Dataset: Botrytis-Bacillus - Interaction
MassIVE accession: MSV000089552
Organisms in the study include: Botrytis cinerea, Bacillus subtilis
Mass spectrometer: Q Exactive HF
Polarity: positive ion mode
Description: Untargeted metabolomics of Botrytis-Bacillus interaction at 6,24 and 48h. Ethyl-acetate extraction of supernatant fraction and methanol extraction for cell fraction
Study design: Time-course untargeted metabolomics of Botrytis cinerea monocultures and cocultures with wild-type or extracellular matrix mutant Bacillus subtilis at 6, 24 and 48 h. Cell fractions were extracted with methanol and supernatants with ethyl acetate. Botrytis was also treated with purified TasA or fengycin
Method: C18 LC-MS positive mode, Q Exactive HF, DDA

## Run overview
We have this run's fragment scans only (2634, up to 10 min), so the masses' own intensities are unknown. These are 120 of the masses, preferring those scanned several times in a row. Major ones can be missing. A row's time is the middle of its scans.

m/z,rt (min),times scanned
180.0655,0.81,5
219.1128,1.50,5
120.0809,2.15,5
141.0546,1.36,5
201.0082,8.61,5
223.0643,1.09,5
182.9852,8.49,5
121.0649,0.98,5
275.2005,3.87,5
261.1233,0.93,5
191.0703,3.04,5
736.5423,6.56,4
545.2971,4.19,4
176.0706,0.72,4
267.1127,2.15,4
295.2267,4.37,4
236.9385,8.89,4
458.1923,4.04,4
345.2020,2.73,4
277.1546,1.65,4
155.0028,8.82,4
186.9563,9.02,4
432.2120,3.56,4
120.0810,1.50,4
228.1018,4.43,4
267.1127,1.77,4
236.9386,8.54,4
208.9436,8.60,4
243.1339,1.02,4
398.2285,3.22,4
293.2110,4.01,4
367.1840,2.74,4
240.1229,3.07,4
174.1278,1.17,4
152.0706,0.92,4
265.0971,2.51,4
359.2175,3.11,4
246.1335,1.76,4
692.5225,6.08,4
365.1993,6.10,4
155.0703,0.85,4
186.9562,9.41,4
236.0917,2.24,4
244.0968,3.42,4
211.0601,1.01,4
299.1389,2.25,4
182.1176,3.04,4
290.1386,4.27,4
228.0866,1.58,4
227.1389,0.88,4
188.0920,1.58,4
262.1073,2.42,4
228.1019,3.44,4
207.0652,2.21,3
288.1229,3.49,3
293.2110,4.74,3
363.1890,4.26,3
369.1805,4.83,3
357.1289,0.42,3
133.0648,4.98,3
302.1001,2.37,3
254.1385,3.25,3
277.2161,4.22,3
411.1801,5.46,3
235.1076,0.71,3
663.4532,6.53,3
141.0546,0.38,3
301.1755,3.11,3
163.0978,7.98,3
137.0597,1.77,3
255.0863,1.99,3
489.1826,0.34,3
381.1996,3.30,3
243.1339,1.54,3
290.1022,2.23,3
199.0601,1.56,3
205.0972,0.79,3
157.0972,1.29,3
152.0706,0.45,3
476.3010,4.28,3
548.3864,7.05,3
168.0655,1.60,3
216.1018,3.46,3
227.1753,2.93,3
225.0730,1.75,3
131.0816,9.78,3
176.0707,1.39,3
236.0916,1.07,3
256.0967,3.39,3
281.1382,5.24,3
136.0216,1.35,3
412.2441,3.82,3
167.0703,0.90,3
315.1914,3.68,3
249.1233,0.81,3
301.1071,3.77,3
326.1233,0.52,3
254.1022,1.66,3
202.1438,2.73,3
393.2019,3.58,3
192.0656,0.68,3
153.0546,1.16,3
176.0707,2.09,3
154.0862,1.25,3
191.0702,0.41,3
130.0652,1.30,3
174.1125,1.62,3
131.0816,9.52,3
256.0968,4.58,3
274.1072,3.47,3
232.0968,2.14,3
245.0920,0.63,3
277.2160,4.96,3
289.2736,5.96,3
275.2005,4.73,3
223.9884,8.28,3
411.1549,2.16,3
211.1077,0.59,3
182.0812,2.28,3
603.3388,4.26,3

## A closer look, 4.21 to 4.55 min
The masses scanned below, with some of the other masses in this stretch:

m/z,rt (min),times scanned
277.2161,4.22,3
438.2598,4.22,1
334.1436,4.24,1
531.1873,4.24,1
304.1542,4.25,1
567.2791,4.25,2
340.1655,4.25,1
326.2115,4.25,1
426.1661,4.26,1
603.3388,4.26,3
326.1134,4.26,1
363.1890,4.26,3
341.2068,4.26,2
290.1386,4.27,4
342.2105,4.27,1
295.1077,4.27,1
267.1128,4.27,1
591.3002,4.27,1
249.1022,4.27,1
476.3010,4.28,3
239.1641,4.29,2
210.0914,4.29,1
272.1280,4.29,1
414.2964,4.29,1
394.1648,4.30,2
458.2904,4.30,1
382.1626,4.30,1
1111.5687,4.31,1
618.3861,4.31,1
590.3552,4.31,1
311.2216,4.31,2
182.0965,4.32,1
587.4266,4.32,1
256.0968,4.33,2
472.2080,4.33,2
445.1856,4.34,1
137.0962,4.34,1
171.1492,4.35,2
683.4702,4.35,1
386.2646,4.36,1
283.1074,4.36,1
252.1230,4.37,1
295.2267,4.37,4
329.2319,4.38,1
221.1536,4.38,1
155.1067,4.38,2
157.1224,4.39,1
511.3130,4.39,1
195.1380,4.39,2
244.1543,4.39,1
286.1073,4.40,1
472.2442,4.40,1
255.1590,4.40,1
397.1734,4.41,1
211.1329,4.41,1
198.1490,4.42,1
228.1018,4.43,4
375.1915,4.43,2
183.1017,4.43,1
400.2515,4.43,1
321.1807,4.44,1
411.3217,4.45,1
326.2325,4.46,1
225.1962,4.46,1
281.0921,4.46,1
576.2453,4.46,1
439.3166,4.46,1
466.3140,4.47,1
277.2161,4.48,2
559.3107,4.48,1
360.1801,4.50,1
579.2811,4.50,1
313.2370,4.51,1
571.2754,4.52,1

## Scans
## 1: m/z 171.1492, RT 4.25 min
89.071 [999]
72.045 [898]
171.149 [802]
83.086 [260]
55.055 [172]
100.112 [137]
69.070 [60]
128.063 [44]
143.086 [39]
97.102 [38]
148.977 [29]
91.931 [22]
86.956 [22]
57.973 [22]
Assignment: C9H19N2O+; most likely C9H18N2O as [M+H]+. No structure assigned.
Possible structures for C9H18N2O [M+H]+ (probability):
3-Cyclohexyl-1,1-dimethylurea, CN(C)C(=O)NC1CCCCC1 (28%)
something else (72%)
Fragment ions:
171.149 C9H19N2O+ precursor
100.112 C6H14N+ (C3H5NO lost)
89.071 C3H9N2O+ (C6H10 lost)
83.086 C6H11+ (C3H8N2O lost)
72.045 C3H6NO+ (C6H13N lost)
69.070 C5H9+
55.055 C4H7+

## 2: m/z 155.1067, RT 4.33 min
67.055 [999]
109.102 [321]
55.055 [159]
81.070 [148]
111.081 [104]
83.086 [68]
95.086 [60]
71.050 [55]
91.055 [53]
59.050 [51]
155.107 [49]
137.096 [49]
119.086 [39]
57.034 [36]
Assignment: C9H15O2+; most likely C9H14O2 as [M+H]+. No structure assigned.
Fragment ions:
155.107 C9H15O2+ precursor
137.096 C9H13O+ (H2O lost)
111.081 C7H11O+ (C2H4O lost)
109.102 C8H13+ (CH2O2 lost)
95.086 C7H11+ (C2H4O2 lost)
91.055 C7H7+
83.086 C6H11+ (C3H4O2 lost)
81.070 C6H9+ (C3H6O2 lost)
71.050 C4H7O+ (C5H8O lost)
67.055 C5H7+ (C4H8O2 lost)
59.050 C3H7O+ (C6H8O lost)
55.055 C4H7+

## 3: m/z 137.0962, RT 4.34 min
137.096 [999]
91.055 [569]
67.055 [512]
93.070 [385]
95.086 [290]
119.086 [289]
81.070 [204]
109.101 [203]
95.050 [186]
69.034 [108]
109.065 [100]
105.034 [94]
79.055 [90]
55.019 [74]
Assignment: Comes out with scan 2, and the two masses fit one molecule, C9H14O2, as [M+H]+ there and [M+H-H2O]+ here. So this ion is probably C9H13O+.
Fragment ions:
137.096 C9H13O+ precursor
119.086 C9H11+ (H2O lost)
109.101 C8H13+ (CO lost)
109.065 C7H9O+ (C2H4 lost)
95.086 C7H11+ (C2H2O lost)
95.050 C6H7O+ (C3H6 lost)
93.070 C7H9+ (C2H4O lost)
91.055 C7H7+ (C2H6O lost)
81.070 C6H9+ (C3H4O lost)
79.055 C6H7+ (C3H6O lost)
69.034 C4H5O+ (C5H8 lost)
67.055 C5H7+ (C4H6O lost)
55.019 C3H3O+ (C6H10 lost)

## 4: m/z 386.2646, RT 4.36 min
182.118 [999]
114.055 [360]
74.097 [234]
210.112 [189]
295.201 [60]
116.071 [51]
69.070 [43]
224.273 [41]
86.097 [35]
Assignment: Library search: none. Formula candidates: C19H36N3O5+, score 0.68. The first would be C19H35N3O5 as [M+H]+. Assuming C19H36N3O5+: fragments: 210.112 C11H16NO3+, 182.118 C10H16NO2+, 116.071 C5H10NO2+, 114.055 C5H8NO2+, 74.097 C4H12N+, 69.070 C5H9+.

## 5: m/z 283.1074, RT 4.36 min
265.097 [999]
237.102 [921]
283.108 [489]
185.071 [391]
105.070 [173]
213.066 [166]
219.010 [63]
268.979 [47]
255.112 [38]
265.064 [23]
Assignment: C16H15N2O3+; most likely C16H14N2O3 as [M+H]+. No structure assigned.
Fragment ions:
283.108 C16H15N2O3+ precursor
265.097 C16H13N2O2+ (H2O lost)
237.102 C15H13N2O+ (CH2O2 lost)
213.066 C12H9N2O2+ (C4H6O lost)
185.071 C11H9N2O+ (C5H6O2 lost)
105.070 C8H9+

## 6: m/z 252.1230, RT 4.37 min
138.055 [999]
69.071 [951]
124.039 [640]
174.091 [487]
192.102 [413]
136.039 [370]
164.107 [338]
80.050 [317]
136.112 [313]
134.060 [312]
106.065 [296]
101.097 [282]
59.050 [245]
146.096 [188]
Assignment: The ion is C13H18NO4+.
Fragment ions:
192.102 C11H14NO2+ (C2H4O2 lost)
174.091 C11H12NO+ (C2H6O3 lost)
164.107 C10H14NO+ (C3H4O3 lost)
146.096 C10H12N+
138.055 C7H8NO2+
136.112 C9H14N+
136.039 C7H6NO2+
134.060 C8H8NO+
124.039 C6H6NO2+
106.065 C7H8N+
101.097 C6H13O+
80.050 C5H6N+
69.071 C5H9+
59.050 C3H7O+

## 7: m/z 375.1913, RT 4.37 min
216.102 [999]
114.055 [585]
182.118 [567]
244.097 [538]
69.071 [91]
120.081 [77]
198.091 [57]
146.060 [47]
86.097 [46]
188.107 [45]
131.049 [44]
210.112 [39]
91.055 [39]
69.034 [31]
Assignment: C20H27N2O5+; most likely C20H26N2O5 as [M+H]+. No structure assigned.
Fragment ions:
244.097 C14H14NO3+
216.102 C13H14NO2+
198.091 C13H12NO+
188.107 C12H14NO+
182.118 C10H16NO2+
146.060 C9H8NO+
131.049 C9H7O+
120.081 C8H10N+
114.055 C5H8NO2+
86.097 C5H12N+
69.071 C5H9+

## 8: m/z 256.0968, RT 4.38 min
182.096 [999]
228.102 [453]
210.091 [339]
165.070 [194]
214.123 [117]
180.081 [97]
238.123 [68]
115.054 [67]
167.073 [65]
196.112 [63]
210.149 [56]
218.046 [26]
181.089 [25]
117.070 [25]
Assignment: C15H14NO3+; most likely C15H13NO3 as [M+H]+. No structure assigned.
Possible structures for C15H13NO3 [M+H]+ (probability):
O=Cc1ccc2n1C(Cc1ccccc1)C(=O)OC2 (31%)
something else (69%)
Fragment ions:
228.102 C14H14NO2+ (CO lost)
210.091 C14H12NO+ (CH2O2 lost)
182.096 C13H12N+ (C2H2O3 lost)
180.081 C13H10N+ (C2H4O3 lost)
165.070 C13H9+ (C2H5NO3 lost)
115.054 C9H7+

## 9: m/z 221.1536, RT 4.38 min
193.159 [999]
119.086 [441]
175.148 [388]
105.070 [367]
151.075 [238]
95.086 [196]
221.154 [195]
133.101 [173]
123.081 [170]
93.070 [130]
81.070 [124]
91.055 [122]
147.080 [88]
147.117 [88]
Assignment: The ion is C14H21O2+.
Fragment ions:
221.154 C14H21O2+ precursor
193.159 C13H21O+ (CO lost)
175.148 C13H19+ (CH2O2 lost)
151.075 C9H11O2+ (C5H10 lost)
147.117 C11H15+ (C3H6O2 lost)
147.080 C10H11O+ (C4H10O lost)
133.101 C10H13+ (C4H8O2 lost)
123.081 C8H11O+ (C6H10O lost)
119.086 C9H11+
105.070 C8H9+
95.086 C7H11+
93.070 C7H9+
91.055 C7H7+
81.070 C6H9+

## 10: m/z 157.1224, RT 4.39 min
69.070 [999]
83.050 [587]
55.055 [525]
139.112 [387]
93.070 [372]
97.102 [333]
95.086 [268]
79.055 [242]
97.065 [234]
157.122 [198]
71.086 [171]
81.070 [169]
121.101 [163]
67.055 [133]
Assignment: C9H17O2+; most likely C9H16O2 as [M+H]+. No structure assigned.
Possible structures for C9H16O2 [M+H]+ (probability):
Hept-trans-2-en-1-yl acetate, CCCCC=CCOC(C)=O (5%)
hex-2-en-1-yl propanoate, CCCC=CCOC(=O)CC (5%)
Delta-nonalactone, CCCCC1CCCC(=O)O1 (4%)
Allyl hexanoate, C=CCOC(=O)CCCCC (3%)
something else (83%)
Fragment ions:
157.122 C9H17O2+ precursor
139.112 C9H15O+ (H2O lost)
121.101 C9H13+ (2 H2O lost)
97.102 C7H13+ (C2H4O2 lost)
97.065 C6H9O+ (C3H8O lost)
95.086 C7H11+ (C2H6O2 lost)
93.070 C7H9+
83.050 C5H7O+ (C4H10O lost)
81.070 C6H9+ (C3H8O2 lost)
79.055 C6H7+
71.086 C5H11+ (C4H6O2 lost)
69.070 C5H9+ (C4H8O2 lost)
67.055 C5H7+ (C4H10O2 lost)
55.055 C4H7+

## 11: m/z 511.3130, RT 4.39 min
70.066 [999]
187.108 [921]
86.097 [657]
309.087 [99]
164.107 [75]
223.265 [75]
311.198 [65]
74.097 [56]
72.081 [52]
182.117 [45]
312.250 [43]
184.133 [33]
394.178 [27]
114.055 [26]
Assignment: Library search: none. Formula: undetermined. Low-mass fragments fit 164.107 C10H14NO+, 86.097 C5H12N+, 74.097 C4H12N+, 72.081 C4H10N+, 70.066 C4H8N+. Possible markers: 86.097 (leucine or isoleucine immonium), 70.066 (proline immonium).

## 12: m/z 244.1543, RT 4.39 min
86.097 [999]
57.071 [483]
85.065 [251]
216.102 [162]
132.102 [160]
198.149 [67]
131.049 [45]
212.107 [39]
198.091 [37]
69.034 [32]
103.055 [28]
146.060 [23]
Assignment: The ion is C12H22NO4+.
Fragment ions:
198.149 C11H20NO2+ (CH2O2 lost)
132.102 C6H14NO2+
131.049 C9H7O+
86.097 C5H12N+
85.065 C5H9O+
57.071 C4H9+

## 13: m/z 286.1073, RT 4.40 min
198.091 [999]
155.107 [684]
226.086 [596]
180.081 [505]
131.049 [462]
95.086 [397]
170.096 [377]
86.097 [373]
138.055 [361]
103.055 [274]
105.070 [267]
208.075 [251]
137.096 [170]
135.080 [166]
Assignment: The ion is C16H16NO4+.
Fragment ions:
226.086 C14H12NO2+ (C2H4O2 lost)
208.075 C14H10NO+ (C2H6O3 lost)
198.091 C13H12NO+ (C3H4O3 lost)
180.081 C13H10N+
170.096 C12H12N+
138.055 C7H8NO2+
135.080 C9H11O+
131.049 C9H7O+
105.070 C8H9+
103.055 C8H7+
95.086 C7H11+

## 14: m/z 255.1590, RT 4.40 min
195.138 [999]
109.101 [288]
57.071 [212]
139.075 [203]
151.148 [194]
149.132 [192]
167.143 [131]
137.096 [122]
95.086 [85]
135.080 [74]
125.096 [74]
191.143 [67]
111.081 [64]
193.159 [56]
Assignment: C14H23O4+; most likely C14H22O4 as [M+H]+. No structure assigned.
Fragment ions:
195.138 C12H19O2+ (C2H4O2 lost)
193.159 C13H21O+ (CH2O3 lost)
191.143 C13H19O+ (CH2O2 + H2O lost)
167.143 C11H19O+ (C3H4O3 lost)
151.148 C11H19+
149.132 C11H17+
139.075 C8H11O2+
137.096 C9H13O+
135.080 C9H11O+
125.096 C8H13O+
111.081 C7H11O+
109.101 C8H13+
95.086 C7H11+
57.071 C4H9+

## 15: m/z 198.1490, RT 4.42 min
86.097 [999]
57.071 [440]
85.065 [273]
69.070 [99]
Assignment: The ion is C11H20NO2+.
Fragment ions:
86.097 C5H12N+
85.065 C5H9O+
69.070 C5H9+
57.071 C4H9+

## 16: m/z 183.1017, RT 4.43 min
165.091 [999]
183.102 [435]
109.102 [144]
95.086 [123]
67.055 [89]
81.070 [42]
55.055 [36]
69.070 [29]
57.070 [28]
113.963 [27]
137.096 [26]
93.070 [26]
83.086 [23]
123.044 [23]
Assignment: C10H15O3+; most likely C10H14O3 as [M+H]+. No structure assigned.
Fragment ions:
183.102 C10H15O3+ precursor
165.091 C10H13O2+ (H2O lost)
109.102 C8H13+ (C2H2O3 lost)
95.086 C7H11+ (C3H4O3 lost)
81.070 C6H9+
67.055 C5H7+

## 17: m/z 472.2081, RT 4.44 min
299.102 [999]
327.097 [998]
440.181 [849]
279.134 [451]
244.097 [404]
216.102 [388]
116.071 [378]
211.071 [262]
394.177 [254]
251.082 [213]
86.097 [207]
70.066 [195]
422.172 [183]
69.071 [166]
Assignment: C24H30N3O7+; most likely C24H29N3O7 as [M+H]+. No structure assigned.
Fragment ions:
422.172 C23H24N3O5+
394.177 C22H24N3O4+ (C2H6O3 lost)
279.134 C14H19N2O4+
251.082 C15H11N2O2+
244.097 C14H14NO3+
216.102 C13H14NO2+
211.071 C9H11N2O4+
116.071 C5H10NO2+
86.097 C5H12N+
70.066 C4H8N+
69.071 C5H9+

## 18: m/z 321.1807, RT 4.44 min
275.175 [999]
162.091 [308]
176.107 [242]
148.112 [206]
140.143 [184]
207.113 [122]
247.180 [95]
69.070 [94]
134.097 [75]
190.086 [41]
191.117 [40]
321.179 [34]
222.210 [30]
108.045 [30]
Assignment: The ion is C17H25N2O4+.
Fragment ions:
321.179 C17H25N2O4+ precursor
275.175 C16H23N2O2+ (CH2O2 lost)
247.180 C15H23N2O+ (C2H2O3 lost)
207.113 C11H15N2O2+
190.086 C11H12NO2+
176.107 C11H14NO+
162.091 C10H12NO+
148.112 C10H14N+
140.143 C9H18N+
134.097 C9H12N+
69.070 C5H9+

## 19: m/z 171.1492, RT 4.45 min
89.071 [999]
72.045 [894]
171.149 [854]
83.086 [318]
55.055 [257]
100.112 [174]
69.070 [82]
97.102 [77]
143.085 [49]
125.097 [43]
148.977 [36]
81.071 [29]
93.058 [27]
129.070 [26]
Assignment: C9H19N2O+; most likely C9H18N2O as [M+H]+. No structure assigned.
Possible structures for C9H18N2O [M+H]+ (probability):
3-Cyclohexyl-1,1-dimethylurea, CN(C)C(=O)NC1CCCCC1 (49%)
something else (51%)
Fragment ions:
171.149 C9H19N2O+ precursor
125.097 C8H13O+ (CH6N2 lost)
100.112 C6H14N+ (C3H5NO lost)
97.102 C7H13+ (C2H6N2O lost)
89.071 C3H9N2O+ (C6H10 lost)
83.086 C6H11+ (C3H8N2O lost)
72.045 C3H6NO+ (C6H13N lost)
69.070 C5H9+
55.055 C4H7+

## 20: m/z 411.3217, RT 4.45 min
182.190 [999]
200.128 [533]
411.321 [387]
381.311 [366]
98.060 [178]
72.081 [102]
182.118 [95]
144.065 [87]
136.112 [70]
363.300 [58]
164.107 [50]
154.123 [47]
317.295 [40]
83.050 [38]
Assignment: The ion is C23H43N2O4+.
Fragment ions:
411.321 C23H43N2O4+ precursor
200.128 C10H18NO3+
182.190 C12H24N+
182.118 C10H16NO2+
164.107 C10H14NO+
154.123 C9H16NO+
144.065 C6H10NO3+
136.112 C9H14N+
98.060 C5H8NO+
72.081 C4H10N+

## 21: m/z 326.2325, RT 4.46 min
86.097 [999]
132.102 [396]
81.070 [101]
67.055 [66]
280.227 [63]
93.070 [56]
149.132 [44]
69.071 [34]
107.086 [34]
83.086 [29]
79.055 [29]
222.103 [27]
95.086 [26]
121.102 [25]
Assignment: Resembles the [M+H]+ spectrum of FA 12:1 amide of leucine (m/z 312.2533); the precursor differs by +O -H2. 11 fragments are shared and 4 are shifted. Ion C18H32NO4+, neutral C18H31NO4. Likely change: CH2 oxidized to a carbonyl.
Fragment ions:
280.227 C17H30NO2+ (CH2O2 lost)
132.102 C6H14NO2+
121.102 C9H13+
107.086 C8H11+
95.086 C7H11+
93.070 C7H9+
86.097 C5H12N+
83.086 C6H11+
81.070 C6H9+
79.055 C6H7+
69.071 C5H9+
67.055 C5H7+

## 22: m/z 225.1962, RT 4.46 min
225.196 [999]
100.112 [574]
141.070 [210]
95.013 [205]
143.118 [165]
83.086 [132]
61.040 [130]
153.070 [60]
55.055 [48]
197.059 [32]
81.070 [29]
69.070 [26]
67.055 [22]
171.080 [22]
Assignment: Tentatively Dicyclohexylurea, O=C(NC1CCCCC1)NC1CCCCC1 (C13H24N2O, [M+H]+). Likely class: Organic carbonic acids and derivatives.
Possible structures for C13H24N2O [M+H]+ (probability):
Dicyclohexylurea, O=C(NC1CCCCC1)NC1CCCCC1 (69%)
1-cyclohexyl-3-(cyclopentylmethyl)urea, O=C(NCC1CCCC1)NC1CCCCC1 (7%)
something else (24%)
Fragment ions:
225.196 C13H25N2O+ precursor
143.118 C7H15N2O+ (C6H10 lost)
100.112 C6H14N+
83.086 C6H11+
81.070 C6H9+
69.070 C5H9+
55.055 C4H7+

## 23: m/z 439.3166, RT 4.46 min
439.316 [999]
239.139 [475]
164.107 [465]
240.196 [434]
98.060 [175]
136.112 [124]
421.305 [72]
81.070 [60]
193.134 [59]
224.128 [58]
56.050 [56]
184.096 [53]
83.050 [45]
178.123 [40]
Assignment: The ion is C24H43N2O5+.
Fragment ions:
439.316 C24H43N2O5+ precursor
240.196 C14H26NO2+
239.139 C12H19N2O3+
224.128 C12H18NO3+
193.134 C11H17N2O+
184.096 C9H14NO3+
178.123 C11H16NO+
164.107 C10H14NO+
136.112 C9H14N+
98.060 C5H8NO+
83.050 C5H7O+
81.070 C6H9+
56.050 C3H6N+

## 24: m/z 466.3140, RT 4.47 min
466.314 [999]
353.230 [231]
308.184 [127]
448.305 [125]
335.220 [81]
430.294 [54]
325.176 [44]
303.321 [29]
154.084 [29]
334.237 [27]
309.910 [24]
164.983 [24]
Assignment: C24H45NNaO6+; most likely C24H45NO6 as [M+Na]+. No structure assigned.
Fragment ions:
466.314 C24H45NNaO6+ precursor
448.305 C24H43NNaO5+ (H2O lost)
353.230 C18H34NaO5+
335.220 C18H32NaO4+
334.237 C18H33NNaO3+
308.184 C15H27NNaO4+
154.084 C6H13NNaO2+

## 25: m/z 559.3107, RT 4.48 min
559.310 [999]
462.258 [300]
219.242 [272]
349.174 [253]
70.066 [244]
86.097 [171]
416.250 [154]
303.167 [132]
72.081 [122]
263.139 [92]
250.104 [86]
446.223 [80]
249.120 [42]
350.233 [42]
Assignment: C27H44N4NaO7+; most likely C27H44N4O7 as [M+Na]+. No structure assigned. Likely class: Carboxylic acids and derivatives. This ion alone may not settle the call.
Fragment ions:
559.310 C27H44N4NaO7+ precursor
462.258 C22H37N3NaO6+ (C5H7NO lost)
350.233 C20H32NO4+
303.167 C12H23N4O5+
250.104 C8H16N3O6+
249.120 C8H17N4O5+
86.097 C5H12N+
72.081 C4H10N+
70.066 C4H8N+

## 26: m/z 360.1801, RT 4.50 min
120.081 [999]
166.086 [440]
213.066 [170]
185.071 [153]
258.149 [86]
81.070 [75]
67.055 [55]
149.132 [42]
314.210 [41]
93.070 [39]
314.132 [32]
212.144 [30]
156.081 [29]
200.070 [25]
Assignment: C20H26NO5+; most likely C20H25NO5 as [M+H]+. No structure assigned. This scan alone may not settle the call.
Fragment ions:
258.149 C16H20NO2+
166.086 C9H12NO2+
149.132 C11H17+
120.081 C8H10N+
81.070 C6H9+
67.055 C5H7+

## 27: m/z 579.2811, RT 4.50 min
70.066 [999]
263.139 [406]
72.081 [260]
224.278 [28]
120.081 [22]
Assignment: C29H40N4NaO7+; most likely C29H40N4O7 as [M+Na]+. No structure assigned. This ion alone may not settle the call.
Fragment ions:
263.139 C14H19N2O3+
72.081 C4H10N+
70.066 C4H8N+

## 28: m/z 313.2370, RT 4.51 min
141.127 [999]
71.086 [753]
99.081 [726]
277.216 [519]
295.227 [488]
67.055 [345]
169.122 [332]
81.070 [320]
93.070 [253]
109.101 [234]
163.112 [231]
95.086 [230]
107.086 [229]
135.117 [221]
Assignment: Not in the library, but it fragments like FA 18:2;O offset by +15.9949 = +O. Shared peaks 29, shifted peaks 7. That gives C18H32O4 ([M+H]+). Probably an extra oxygen (hydroxylated or oxidized form); the site is not known. Treat the relationship as a lead only.
Fragment ions:
295.227 C18H31O3+ (H2O lost)
169.122 C10H17O2+
163.112 C11H15O+
135.117 C10H15+
109.101 C8H13+
107.086 C8H11+
99.081 C6H11O+
95.086 C7H11+
93.070 C7H9+
81.070 C6H9+
71.086 C5H11+
67.055 C5H7+

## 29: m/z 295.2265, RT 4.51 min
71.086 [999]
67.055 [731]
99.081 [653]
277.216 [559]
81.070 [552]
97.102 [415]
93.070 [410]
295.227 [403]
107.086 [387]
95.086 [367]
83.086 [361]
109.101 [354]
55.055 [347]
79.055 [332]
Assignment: The ion is C18H31O3+.
Fragment ions:
295.227 C18H31O3+ precursor
277.216 C18H29O2+ (H2O lost)
109.101 C8H13+
107.086 C8H11+
99.081 C6H11O+
97.102 C7H13+
95.086 C7H11+
93.070 C7H9+
83.086 C6H11+
81.070 C6H9+
79.055 C6H7+
71.086 C5H11+
67.055 C5H7+
55.055 C4H7+

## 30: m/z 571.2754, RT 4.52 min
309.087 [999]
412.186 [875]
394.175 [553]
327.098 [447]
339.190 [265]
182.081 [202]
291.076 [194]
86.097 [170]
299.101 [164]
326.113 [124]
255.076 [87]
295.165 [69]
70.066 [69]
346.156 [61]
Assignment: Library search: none. Formula: undetermined. Low-mass fragments fit 86.097 C5H12N+, 70.066 C4H8N+. Possible markers: 86.097 (leucine or isoleucine immonium).

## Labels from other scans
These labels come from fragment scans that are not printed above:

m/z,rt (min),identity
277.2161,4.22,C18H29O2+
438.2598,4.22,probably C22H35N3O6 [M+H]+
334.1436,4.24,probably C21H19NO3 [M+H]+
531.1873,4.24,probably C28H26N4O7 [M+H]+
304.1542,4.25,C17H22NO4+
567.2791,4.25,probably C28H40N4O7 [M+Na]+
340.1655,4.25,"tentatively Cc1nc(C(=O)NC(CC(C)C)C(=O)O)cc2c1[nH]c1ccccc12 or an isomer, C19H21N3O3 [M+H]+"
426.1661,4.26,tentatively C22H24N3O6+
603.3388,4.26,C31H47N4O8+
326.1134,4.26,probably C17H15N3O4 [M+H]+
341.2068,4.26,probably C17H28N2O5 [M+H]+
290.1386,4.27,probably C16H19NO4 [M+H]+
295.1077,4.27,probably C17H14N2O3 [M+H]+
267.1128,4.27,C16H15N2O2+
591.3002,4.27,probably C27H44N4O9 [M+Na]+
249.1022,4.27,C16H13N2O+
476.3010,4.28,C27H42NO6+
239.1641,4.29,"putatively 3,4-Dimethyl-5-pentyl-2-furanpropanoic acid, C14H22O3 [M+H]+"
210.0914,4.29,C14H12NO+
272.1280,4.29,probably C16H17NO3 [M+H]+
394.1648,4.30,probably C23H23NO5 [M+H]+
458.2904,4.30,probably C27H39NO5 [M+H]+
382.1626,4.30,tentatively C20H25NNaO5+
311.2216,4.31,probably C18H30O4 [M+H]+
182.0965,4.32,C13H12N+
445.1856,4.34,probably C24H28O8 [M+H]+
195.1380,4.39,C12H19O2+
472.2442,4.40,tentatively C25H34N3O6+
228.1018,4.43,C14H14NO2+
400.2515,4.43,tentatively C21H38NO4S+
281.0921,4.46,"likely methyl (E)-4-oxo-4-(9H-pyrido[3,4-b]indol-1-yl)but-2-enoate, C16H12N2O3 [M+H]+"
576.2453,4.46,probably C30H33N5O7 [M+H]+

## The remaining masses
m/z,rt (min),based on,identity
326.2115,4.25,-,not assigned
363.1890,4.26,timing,probably [M+Na]+ of the molecule that gives 341.2068 (C17H28N2O5)
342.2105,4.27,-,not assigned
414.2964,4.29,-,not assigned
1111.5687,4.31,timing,probably [2M+Na]+ of the molecule that gives 567.2791 (C28H40N4O7)
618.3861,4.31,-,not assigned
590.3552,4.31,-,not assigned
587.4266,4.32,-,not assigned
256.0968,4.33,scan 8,probably C15H13NO3 [M+H]+
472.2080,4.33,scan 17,probably C24H29N3O7 [M+H]+
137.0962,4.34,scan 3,C9H13O+
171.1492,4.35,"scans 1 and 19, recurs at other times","probably C9H18N2O [M+H]+ (perhaps background, or a peak's tail)"
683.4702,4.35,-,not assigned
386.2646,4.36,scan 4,not assigned
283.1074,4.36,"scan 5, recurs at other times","probably C16H14N2O3 [M+H]+ (perhaps background, or a peak's tail)"
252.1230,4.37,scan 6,C13H18NO4+
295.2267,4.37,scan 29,C18H31O3+
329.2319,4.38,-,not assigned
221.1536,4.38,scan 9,C14H21O2+
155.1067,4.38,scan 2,probably C9H14O2 [M+H]+
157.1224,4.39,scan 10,probably C9H16O2 [M+H]+
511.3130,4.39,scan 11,not assigned
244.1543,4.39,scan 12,C12H22NO4+
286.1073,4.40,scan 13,C16H16NO4+
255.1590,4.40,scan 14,probably C14H22O4 [M+H]+
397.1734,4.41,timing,probably [M+Na]+ of the molecule that gives 375.1915 (C20H26N2O5)
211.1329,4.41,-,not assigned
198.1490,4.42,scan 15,C11H20NO2+
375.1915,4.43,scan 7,probably C20H26N2O5 [M+H]+
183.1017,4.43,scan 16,probably C10H14O3 [M+H]+
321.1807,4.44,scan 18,C17H25N2O4+
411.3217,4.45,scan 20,C23H43N2O4+
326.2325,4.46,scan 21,probably C18H31NO4 [M+H]+
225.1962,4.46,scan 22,"tentatively Dicyclohexylurea, C13H24N2O [M+H]+, usually a lab contaminant"
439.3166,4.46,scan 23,C24H43N2O5+
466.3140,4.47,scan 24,probably C24H45NO6 [M+Na]+
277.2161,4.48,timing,probably [M+H-2H2O]+ of the molecule that gives 313.2370 (C18H32O4)
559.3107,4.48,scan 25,probably C27H44N4O7 [M+Na]+
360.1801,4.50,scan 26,probably C20H25NO5 [M+H]+
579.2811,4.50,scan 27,probably C29H40N4O7 [M+Na]+
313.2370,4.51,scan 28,probably C18H32O4 [M+H]+
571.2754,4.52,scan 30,not assigned

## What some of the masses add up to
- At 4.25 min, 2 masses probably come from one molecule, C28H40N4O7: 567.2791 [M+Na]+ and 1111.5687 [2M+Na]+.
- At 4.26 min, 2 masses probably come from one molecule, C17H28N2O5: 341.2068 [M+H]+ and 363.1890 [M+Na]+.
- At 4.43 min, 2 masses probably come from one molecule, C20H26N2O5: 375.1915 [M+H]+ and 397.1734 [M+Na]+.
- At 4.51 min, 2 masses probably come from one molecule, C18H32O4: 313.2370 [M+H]+ and 277.2161 [M+H-2H2O]+.